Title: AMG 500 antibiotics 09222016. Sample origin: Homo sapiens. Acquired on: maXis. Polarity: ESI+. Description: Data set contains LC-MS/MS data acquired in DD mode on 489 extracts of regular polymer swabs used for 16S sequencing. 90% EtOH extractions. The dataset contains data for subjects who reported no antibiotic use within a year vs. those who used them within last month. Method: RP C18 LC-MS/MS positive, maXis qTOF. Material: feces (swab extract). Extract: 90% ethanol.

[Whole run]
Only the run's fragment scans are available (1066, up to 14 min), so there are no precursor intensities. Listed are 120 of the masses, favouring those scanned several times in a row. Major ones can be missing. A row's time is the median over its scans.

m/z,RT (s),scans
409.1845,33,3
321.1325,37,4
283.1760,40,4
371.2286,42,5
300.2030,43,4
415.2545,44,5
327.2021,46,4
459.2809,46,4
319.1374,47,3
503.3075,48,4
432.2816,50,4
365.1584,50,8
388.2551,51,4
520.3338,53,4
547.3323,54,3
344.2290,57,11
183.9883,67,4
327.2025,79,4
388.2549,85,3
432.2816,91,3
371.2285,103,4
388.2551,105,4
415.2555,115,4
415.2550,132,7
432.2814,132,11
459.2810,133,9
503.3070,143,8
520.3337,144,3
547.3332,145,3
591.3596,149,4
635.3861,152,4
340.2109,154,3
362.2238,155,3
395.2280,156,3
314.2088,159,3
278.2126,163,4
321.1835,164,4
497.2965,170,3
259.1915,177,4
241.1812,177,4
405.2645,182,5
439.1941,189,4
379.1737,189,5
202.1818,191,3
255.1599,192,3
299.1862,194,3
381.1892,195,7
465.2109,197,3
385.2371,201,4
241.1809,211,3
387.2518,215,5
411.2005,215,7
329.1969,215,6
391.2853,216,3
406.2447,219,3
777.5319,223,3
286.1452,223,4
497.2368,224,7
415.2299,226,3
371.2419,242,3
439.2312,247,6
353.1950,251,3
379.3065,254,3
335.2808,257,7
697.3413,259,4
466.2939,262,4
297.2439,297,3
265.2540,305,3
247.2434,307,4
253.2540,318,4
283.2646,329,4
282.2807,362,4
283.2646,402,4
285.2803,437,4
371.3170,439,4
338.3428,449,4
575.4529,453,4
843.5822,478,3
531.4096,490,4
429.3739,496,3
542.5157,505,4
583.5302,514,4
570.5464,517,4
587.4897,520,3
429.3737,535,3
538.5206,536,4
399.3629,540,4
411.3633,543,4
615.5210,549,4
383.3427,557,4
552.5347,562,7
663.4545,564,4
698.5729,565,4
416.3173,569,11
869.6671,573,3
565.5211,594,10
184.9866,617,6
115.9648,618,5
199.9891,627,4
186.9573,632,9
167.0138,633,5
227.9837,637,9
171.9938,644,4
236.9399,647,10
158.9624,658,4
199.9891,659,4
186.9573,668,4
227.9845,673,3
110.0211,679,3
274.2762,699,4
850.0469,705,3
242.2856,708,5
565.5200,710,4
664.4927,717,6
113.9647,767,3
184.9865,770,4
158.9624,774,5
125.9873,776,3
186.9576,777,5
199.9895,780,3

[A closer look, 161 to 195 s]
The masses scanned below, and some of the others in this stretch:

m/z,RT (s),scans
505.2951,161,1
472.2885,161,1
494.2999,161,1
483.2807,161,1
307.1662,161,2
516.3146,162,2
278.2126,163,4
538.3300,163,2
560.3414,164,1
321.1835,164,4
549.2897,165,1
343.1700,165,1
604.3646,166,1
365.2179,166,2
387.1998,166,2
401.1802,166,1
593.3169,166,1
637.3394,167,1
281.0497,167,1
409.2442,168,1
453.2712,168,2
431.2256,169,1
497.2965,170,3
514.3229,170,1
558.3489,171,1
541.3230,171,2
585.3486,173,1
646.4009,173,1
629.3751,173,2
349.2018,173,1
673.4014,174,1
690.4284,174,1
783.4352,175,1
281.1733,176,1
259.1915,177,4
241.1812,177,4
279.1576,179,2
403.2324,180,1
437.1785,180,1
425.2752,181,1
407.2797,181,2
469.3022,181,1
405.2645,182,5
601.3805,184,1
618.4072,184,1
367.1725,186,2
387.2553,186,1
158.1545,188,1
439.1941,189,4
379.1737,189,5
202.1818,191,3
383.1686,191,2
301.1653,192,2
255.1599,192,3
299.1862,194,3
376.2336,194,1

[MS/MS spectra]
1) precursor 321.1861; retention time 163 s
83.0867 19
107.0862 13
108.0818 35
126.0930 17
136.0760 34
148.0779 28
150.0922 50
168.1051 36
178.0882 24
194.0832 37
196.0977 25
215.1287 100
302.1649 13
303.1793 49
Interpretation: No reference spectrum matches. Formula: undetermined. Small ions: 126.0930 C7H12NO+, 108.0818 C7H10N+, 107.0862 C8H11+, 83.0867 C6H11+.

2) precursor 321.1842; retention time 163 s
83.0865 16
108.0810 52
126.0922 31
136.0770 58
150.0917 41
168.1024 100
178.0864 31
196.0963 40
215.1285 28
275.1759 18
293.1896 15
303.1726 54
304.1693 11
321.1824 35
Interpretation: Ion C17H25N2O4+, likely [M+H]+ of C17H24N2O4; structure open. A better scan would help confirm this.
Peak formulas, by exact mass:
  83.0865 C6H11+
  108.0810 C7H10N+
  126.0922 C7H12NO+
  136.0770 C8H10NO+
  150.0917 C9H12NO+
  168.1024 C9H14NO2+
  178.0864 C10H12NO2+
  215.1285 C11H19O4+
  275.1759 C16H23N2O2+ (loss of CH2O2)
  293.1896 C16H25N2O3+ (loss of CO)
  303.1726 C17H23N2O3+ (loss of H2O)
  321.1824 precursor

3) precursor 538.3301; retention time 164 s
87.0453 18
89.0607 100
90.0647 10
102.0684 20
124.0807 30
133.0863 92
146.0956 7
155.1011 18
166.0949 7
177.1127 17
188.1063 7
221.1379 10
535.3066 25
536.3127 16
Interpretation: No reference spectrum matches. Formula: undetermined. Small ions: 89.0607 C4H9O2+, 87.0453 C4H7O2+. Possible markers: 89.0607 (polyethylene glycol unit).

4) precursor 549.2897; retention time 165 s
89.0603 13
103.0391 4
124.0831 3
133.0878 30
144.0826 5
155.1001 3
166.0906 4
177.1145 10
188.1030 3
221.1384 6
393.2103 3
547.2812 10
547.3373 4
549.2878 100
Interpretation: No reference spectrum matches. Formula: undetermined. Small ions: 144.0826 C10H10N+, 103.0391 C4H7O3+, 89.0603 C4H9O2+. Possible markers: 89.0603 (polyethylene glycol unit).

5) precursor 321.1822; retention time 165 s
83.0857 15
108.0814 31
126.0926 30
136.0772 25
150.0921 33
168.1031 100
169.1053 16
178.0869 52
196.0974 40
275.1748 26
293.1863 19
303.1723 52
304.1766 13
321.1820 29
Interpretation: Ion C17H25N2O4+, likely [M+H]+ of C17H24N2O4; structure open.
Peak formulas, by exact mass:
  83.0857 C6H11+
  108.0814 C7H10N+
  126.0926 C7H12NO+
  136.0772 C8H10NO+
  150.0921 C9H12NO+
  168.1031 C9H14NO2+
  178.0869 C10H12NO2+
  196.0974 C10H14NO3+
  293.1863 C16H25N2O3+ (loss of CO)
  303.1723 C17H23N2O3+ (loss of H2O)
  321.1820 precursor

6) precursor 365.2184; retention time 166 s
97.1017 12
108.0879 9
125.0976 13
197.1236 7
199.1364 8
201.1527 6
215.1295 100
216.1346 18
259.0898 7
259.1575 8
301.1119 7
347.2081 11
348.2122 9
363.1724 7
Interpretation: Ion formula probably C17H33O8+.
Peak formulas, by exact mass:
  97.1017 C7H13+
  125.0976 C8H13O+
  215.1295 C11H19O4+
  259.1575 C13H23O5+
  347.2081 C17H31O7+ (loss of H2O)

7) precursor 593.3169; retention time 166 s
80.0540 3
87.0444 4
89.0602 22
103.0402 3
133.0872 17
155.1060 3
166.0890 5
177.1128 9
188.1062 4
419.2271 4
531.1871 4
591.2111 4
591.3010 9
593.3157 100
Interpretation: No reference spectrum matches. Formula: undetermined. Small ions: 103.0402 C4H7O3+, 89.0602 C4H9O2+, 87.0444 C4H7O2+. Possible markers: 89.0602 (polyethylene glycol unit).

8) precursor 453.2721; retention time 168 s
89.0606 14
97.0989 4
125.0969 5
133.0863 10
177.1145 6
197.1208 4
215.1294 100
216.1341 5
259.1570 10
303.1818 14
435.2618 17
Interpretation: Ion C21H41O10+, likely [M+H]+ of C21H40O10; structure open.
Candidates for C21H40O10 [M+H]+, with the chance of each:
  O=C(O)CCCCCCCC(=O)OCCOCCOCCOCCOCCOCCO (in silico): 0.20
  not listed: 0.80
Peak formulas, by exact mass:
  89.0606 C4H9O2+
  125.0969 C8H13O+
  133.0863 C6H13O3+
  177.1145 C8H17O4+
  215.1294 C11H19O4+
  259.1570 C13H23O5+
  303.1818 C15H27O6+
  435.2618 C21H39O9+ (loss of H2O)

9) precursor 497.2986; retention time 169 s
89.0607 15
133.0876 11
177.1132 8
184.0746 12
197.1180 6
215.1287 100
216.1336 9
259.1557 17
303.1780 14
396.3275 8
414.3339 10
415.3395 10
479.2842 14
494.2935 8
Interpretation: Ion C23H45O11+, likely [M+H]+ of C23H44O11; structure open.
Candidates for C23H44O11 [M+H]+, with the chance of each:
  O=C(CCCCCCCC(=O)OCCOCCOCCOCCO)OCCOCCOCCO (in silico): 0.08
  O=C(O)CCCCCCCC(=O)OCCOCCOCCOCCOCCOCCOCCO (in silico): 0.05
  not listed: 0.87
Peak formulas, by exact mass:
  89.0607 C4H9O2+
  133.0876 C6H13O3+
  177.1132 C8H17O4+
  197.1180 C11H17O3+
  215.1287 C11H19O4+
  259.1557 C13H23O5+

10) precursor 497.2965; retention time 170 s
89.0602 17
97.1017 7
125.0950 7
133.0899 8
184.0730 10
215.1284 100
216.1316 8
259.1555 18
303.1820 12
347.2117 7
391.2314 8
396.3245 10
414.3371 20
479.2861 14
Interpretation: Ion formula probably C23H45O11+.
Candidates for C23H44O11 [M+H]+, with the chance of each:
  O=C(O)CCCCCCCC(=O)OCCOCCOCCOCCOCCOCCOCCO (in silico): 0.13
  not listed: 0.87
Peak formulas, by exact mass:
  89.0602 C4H9O2+
  97.1017 C7H13+
  215.1284 C11H19O4+
  259.1555 C13H23O5+
  303.1820 C15H27O6+
  479.2861 C23H43O10+ (loss of H2O)

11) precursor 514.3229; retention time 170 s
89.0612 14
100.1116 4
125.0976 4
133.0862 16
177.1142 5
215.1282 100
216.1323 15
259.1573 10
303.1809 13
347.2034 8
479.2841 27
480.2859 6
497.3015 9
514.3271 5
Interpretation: Comes out with scan 9, and the two masses fit one molecule, C23H44O11, as [M+H]+ there and [M+NH4]+ here. The ion is then C23H48NO11+.
Peak formulas, by exact mass:
  89.0612 C4H9O2+
  125.0976 C8H13O+
  133.0862 C6H13O3+
  177.1142 C8H17O4+
  215.1282 C11H19O4+
  259.1573 C13H23O5+
  497.3015 C23H45O11+ (loss of NH3)
  514.3271 precursor

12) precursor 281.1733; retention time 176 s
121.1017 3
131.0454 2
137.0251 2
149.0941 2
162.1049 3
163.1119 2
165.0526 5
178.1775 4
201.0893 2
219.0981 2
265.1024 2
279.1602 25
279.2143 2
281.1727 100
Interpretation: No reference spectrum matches. Candidate ion formulas, none certain: C16H25O4+ 0.09. Small ions: 121.1017 C9H13+.

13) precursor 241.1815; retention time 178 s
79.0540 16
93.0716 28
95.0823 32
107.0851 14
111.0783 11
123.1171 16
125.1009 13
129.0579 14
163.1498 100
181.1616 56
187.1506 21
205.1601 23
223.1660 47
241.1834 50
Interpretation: Ion formula probably C14H25O3+. A better scan would help confirm this.
Candidates for C14H24O3 [M+H]+, with the chance of each:
  CC(=O)OC12CCCOC1(C)CCCC2(C)C: 0.12
  not listed: 0.88
Peak formulas, by exact mass:
  79.0540 C6H7+
  93.0716 C7H9+
  107.0851 C8H11+
  123.1171 C9H15+
  163.1498 C12H19+ (loss of C2H6O3)
  187.1506 C14H19+ (loss of 3 H2O)
  205.1601 C14H21O+ (loss of 2 H2O)
  241.1834 precursor

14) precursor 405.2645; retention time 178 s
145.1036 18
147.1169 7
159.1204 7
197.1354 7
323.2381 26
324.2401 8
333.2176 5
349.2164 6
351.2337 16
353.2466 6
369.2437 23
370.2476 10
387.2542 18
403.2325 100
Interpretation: The ion is C24H37O5+. A better scan would help confirm this. Some main peaks are unassigned, so the spectrum may be mixed.

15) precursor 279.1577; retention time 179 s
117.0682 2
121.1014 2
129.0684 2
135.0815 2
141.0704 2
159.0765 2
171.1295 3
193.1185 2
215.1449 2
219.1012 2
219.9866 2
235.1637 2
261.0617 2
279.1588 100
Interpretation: Ion formula probably C14H24NaO4+. This ion alone may not settle the call.

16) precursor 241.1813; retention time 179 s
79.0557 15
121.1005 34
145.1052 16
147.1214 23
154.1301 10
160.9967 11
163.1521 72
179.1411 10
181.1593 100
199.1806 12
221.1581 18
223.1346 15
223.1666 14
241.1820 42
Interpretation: Ion formula probably C14H25O3+.

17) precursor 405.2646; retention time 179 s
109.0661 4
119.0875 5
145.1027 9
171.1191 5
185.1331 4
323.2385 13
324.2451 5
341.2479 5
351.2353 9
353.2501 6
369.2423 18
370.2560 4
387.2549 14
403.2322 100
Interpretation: Ion C24H37O5+, likely [M+H]+ of C24H36O5; structure open. Some main peaks are unassigned, so the spectrum may be mixed.

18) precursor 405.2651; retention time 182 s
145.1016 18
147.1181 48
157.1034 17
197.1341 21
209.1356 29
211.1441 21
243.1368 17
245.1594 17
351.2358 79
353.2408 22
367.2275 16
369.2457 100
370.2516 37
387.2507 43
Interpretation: Ion C24H37O5+, likely [M+H]+ of C24H36O5; structure open. Likely class: Steroids and steroid derivatives.
Peak formulas, by exact mass:
  145.1016 C11H13+
  147.1181 C11H15+
  157.1034 C12H13+
  197.1341 C15H17+
  351.2358 C24H31O2+ (loss of 3 H2O)
  369.2457 C24H33O3+ (loss of 2 H2O)

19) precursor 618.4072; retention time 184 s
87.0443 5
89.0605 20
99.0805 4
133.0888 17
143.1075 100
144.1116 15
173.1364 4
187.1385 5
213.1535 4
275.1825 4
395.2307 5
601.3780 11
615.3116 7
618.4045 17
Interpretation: [M+NH4]+ of C28H56O13; best candidate, uncertain: CCCCCC(=O)OCCOCCOCCOCCOCCOCCOCCOCCOCCOCCOCCO.
Candidates for C28H56O13 [M+NH4]+, with the chance of each:
  CCCCCC(=O)OCCOCCOCCOCCOCCOCCOCCOCCOCCOCCOCCO: 0.66
  CCC(C)(C)C(=O)OCCOCCOCCOCCOCCOCCOCCOCCOCCOCCOCCO: 0.03
  not listed: 0.31
Peak formulas, by exact mass:
  87.0443 C4H7O2+
  89.0605 C4H9O2+
  99.0805 C6H11O+
  143.1075 C8H15O2+
  275.1825 C21H23+
  618.4045 precursor

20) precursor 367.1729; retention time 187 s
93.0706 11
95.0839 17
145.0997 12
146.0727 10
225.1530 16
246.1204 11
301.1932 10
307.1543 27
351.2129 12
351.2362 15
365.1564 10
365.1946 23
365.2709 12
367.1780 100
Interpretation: Ion formula probably C17H28NaO7+. A better scan would help confirm this.

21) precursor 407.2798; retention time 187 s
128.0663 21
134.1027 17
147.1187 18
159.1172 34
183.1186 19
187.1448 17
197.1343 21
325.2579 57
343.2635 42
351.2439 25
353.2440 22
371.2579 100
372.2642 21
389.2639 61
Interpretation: The ion is C24H39O5+.

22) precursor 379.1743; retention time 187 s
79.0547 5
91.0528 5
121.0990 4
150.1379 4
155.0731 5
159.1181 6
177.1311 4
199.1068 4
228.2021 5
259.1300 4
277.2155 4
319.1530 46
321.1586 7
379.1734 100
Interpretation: Ion formula probably C18H28NaO7+.
Peak formulas, by exact mass:
  79.0547 C6H7+
  159.1181 C12H15+
  319.1530 C16H24NaO5+ (loss of C2H4O2)
  379.1734 precursor

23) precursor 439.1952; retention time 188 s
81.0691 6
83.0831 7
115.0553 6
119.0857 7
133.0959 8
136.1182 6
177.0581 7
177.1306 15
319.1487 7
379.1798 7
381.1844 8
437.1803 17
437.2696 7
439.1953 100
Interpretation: The ion is C20H32NaO9+. A better scan would help confirm this.

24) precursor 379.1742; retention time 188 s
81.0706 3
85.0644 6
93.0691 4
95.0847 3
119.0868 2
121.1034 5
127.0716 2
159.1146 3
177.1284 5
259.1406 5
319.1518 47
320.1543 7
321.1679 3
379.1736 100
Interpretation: Ion C18H28NaO7+, likely [M+Na]+ of C18H28O7; structure open. Likely class: Carboxylic acids and derivatives. A better scan would help confirm this.
Peak formulas, by exact mass:
  81.0706 C6H9+
  85.0644 C5H9O+
  119.0868 C9H11+
  177.1284 C12H17O+
  319.1518 C16H24NaO5+ (loss of C2H4O2)
  321.1679 C16H26NaO5+ (loss of C2H2O2)
  379.1736 precursor

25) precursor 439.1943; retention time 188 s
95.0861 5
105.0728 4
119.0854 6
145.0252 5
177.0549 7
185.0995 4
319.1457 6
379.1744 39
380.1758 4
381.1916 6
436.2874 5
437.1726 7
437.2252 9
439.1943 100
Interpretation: Ion formula probably C20H32NaO9+.
Peak formulas, by exact mass:
  95.0861 C7H11+
  119.0854 C9H11+
  177.0549 C10H9O3+
  379.1744 C18H28NaO7+ (loss of C2H4O2)
  439.1943 precursor

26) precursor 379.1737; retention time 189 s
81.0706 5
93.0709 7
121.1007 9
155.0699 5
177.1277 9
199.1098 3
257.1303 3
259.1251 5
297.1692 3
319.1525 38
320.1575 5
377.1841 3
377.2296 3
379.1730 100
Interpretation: Ion formula probably C18H28NaO7+.
Peak formulas, by exact mass:
  81.0706 C6H9+
  93.0709 C7H9+
  155.0699 C6H12NaO3+
  177.1277 C12H17O+
  199.1098 C12H16NaO+
  297.1692 C14H26NaO5+ (loss of C4H2O2)
  319.1525 C16H24NaO5+ (loss of C2H4O2)
  379.1730 precursor

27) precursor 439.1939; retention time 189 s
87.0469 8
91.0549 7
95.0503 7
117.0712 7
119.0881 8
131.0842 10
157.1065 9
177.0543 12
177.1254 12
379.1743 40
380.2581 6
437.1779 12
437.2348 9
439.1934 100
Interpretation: Ion formula probably C20H32NaO9+.
Peak formulas, by exact mass:
  91.0549 C7H7+
  95.0503 C6H7O+
  117.0712 C9H9+
  177.0543 C8H10NaO3+
  177.1254 C10H18NaO+
  379.1743 C18H28NaO7+ (loss of C2H4O2)
  439.1934 precursor

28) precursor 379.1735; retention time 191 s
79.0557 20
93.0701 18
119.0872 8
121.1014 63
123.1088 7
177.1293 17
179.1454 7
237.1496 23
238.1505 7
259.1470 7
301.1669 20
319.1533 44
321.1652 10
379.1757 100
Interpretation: Ion C18H28NaO7+, likely [M+Na]+ of C18H28O7; structure open. Likely class: Carboxylic acids and derivatives.
Peak formulas, by exact mass:
  79.0557 C6H7+
  93.0701 C7H9+
  119.0872 C9H11+
  121.1014 C9H13+
  177.1293 C12H17O+
  179.1454 C12H19O+
  237.1496 C14H21O3+
  301.1669 C15H25O6+ (loss of C3H3NaO)
  319.1533 C16H24NaO5+ (loss of C2H4O2)
  379.1757 precursor

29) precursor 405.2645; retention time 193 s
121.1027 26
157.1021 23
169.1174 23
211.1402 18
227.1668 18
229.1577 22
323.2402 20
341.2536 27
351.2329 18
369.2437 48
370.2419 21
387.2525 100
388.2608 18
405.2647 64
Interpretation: The ion is C24H37O5+.

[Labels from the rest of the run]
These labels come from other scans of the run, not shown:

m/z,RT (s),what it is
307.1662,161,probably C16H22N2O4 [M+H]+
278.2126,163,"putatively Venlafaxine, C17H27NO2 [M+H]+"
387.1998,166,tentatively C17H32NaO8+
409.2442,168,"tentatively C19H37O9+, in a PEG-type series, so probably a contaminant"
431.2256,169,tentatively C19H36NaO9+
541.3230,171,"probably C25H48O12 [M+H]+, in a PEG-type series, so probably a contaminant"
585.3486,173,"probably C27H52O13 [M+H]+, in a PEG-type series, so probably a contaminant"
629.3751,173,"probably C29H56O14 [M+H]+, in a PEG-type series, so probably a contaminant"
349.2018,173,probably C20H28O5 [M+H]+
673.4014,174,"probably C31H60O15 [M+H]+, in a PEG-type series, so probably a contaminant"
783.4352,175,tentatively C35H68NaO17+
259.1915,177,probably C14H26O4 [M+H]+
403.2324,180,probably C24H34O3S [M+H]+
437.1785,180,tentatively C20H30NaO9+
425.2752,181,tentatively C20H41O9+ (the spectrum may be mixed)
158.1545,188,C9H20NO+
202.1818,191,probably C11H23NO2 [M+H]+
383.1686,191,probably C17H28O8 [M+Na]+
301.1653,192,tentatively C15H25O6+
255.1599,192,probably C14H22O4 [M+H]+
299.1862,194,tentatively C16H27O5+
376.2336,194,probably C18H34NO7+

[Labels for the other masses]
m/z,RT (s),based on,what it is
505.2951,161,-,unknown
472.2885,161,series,"probably a PEG-type polymer or detergent, in a series 44.026 Da apart in neutral mass"
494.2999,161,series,"probably a PEG-type polymer or detergent, in a series 44.026 Da apart in neutral mass"
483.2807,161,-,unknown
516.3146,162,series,"probably a PEG-type polymer or detergent, in a series 44.026 Da apart in neutral mass"
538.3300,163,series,"probably a PEG-type polymer or detergent, in a series 44.026 Da apart in neutral mass"
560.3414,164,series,"probably a PEG-type polymer or detergent, in a series 44.026 Da apart in neutral mass"
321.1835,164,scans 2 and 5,probably C17H24N2O4 [M+H]+
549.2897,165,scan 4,unknown
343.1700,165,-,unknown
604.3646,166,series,"probably a PEG-type polymer or detergent, in a series 44.026 Da apart in neutral mass"
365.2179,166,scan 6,"tentatively C17H33O8+, in a PEG-type series, so probably a contaminant"
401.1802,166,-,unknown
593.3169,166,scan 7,unknown
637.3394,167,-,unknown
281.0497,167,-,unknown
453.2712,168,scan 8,"probably C21H40O10 [M+H]+, in a PEG-type series, so probably a contaminant"
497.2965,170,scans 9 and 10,"probably C23H44O11 [M+H]+, in a PEG-type series, so probably a contaminant"
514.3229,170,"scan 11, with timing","probably [M+NH4]+ of the molecule that gives 497.2965 (C23H44O11), in a PEG-type series, so probably a contaminant"
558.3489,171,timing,"probably [M+NH4]+ of the molecule that gives 541.3230 (C25H48O12), in a PEG-type series, so probably a contaminant"
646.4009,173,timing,"probably [M+NH4]+ of the molecule that gives 629.3751 (C29H56O14), in a PEG-type series, so probably a contaminant"
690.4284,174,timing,"probably [M+NH4]+ of the molecule that gives 673.4014 (C31H60O15), in a PEG-type series, so probably a contaminant"
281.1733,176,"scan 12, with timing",probably [M+Na]+ of the molecule that gives 259.1915 (C14H26O4)
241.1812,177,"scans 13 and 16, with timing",probably [M+H-H2O]+ of the molecule that gives 259.1915 (C14H26O4)
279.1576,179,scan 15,tentatively C14H24NaO4+
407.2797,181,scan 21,probably C24H39O5+
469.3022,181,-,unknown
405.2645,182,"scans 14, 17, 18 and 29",probably C24H36O5 [M+H]+ (the spectrum may be mixed)
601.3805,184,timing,"probably [M+H]+ of the molecule that gives 618.4072 (tentatively CCCCCC(=O)OCCOCCOCCOCCOCCOCCOCCOCCOCCOCCOCCO), usually a lab contaminant"
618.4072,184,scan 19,"tentatively CCCCCC(=O)OCCOCCOCCOCCOCCOCCOCCOCCOCCOCCOCCO, C28H56O13 [M+NH4]+, usually a lab contaminant"
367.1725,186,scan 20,tentatively C17H28NaO7+
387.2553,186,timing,probably [M+H-H2O]+ of the molecule that gives 405.2645 (C24H36O5)
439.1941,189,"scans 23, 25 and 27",probably C20H32NaO9+
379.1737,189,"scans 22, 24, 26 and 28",probably C18H28O7 [M+Na]+

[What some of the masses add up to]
- At 170 s, 2 masses probably come from one molecule, C23H44O11, in a PEG-type series, so probably a contaminant: 497.2965 [M+H]+ and 514.3229 [M+NH4]+.
- At 171 s, 2 masses probably come from one molecule, C25H48O12, in a PEG-type series, so probably a contaminant: 541.3230 [M+H]+ and 558.3489 [M+NH4]+.
- At 173 s, 2 masses probably come from one molecule, C29H56O14, in a PEG-type series, so probably a contaminant: 629.3751 [M+H]+ and 646.4009 [M+NH4]+.
- At 174 s, 2 masses probably come from one molecule, C31H60O15, in a PEG-type series, so probably a contaminant: 673.4014 [M+H]+ and 690.4284 [M+NH4]+.
- At 177 s, 3 masses probably come from one molecule, C14H26O4: 259.1915 [M+H]+, 281.1733 [M+Na]+ and 241.1812 [M+H-H2O]+.
- At 182 s, 2 masses probably come from one molecule, C24H36O5: 405.2645 [M+H]+ and 387.2553 [M+H-H2O]+.
- At 184 s, 2 masses probably come from one molecule, tentatively CCCCCC(=O)OCCOCCOCCOCCOCCOCCOCCOCCOCCOCCOCCO (C28H56O13), usually a lab contaminant: 618.4072 [M+NH4]+ and 601.3805 [M+H]+.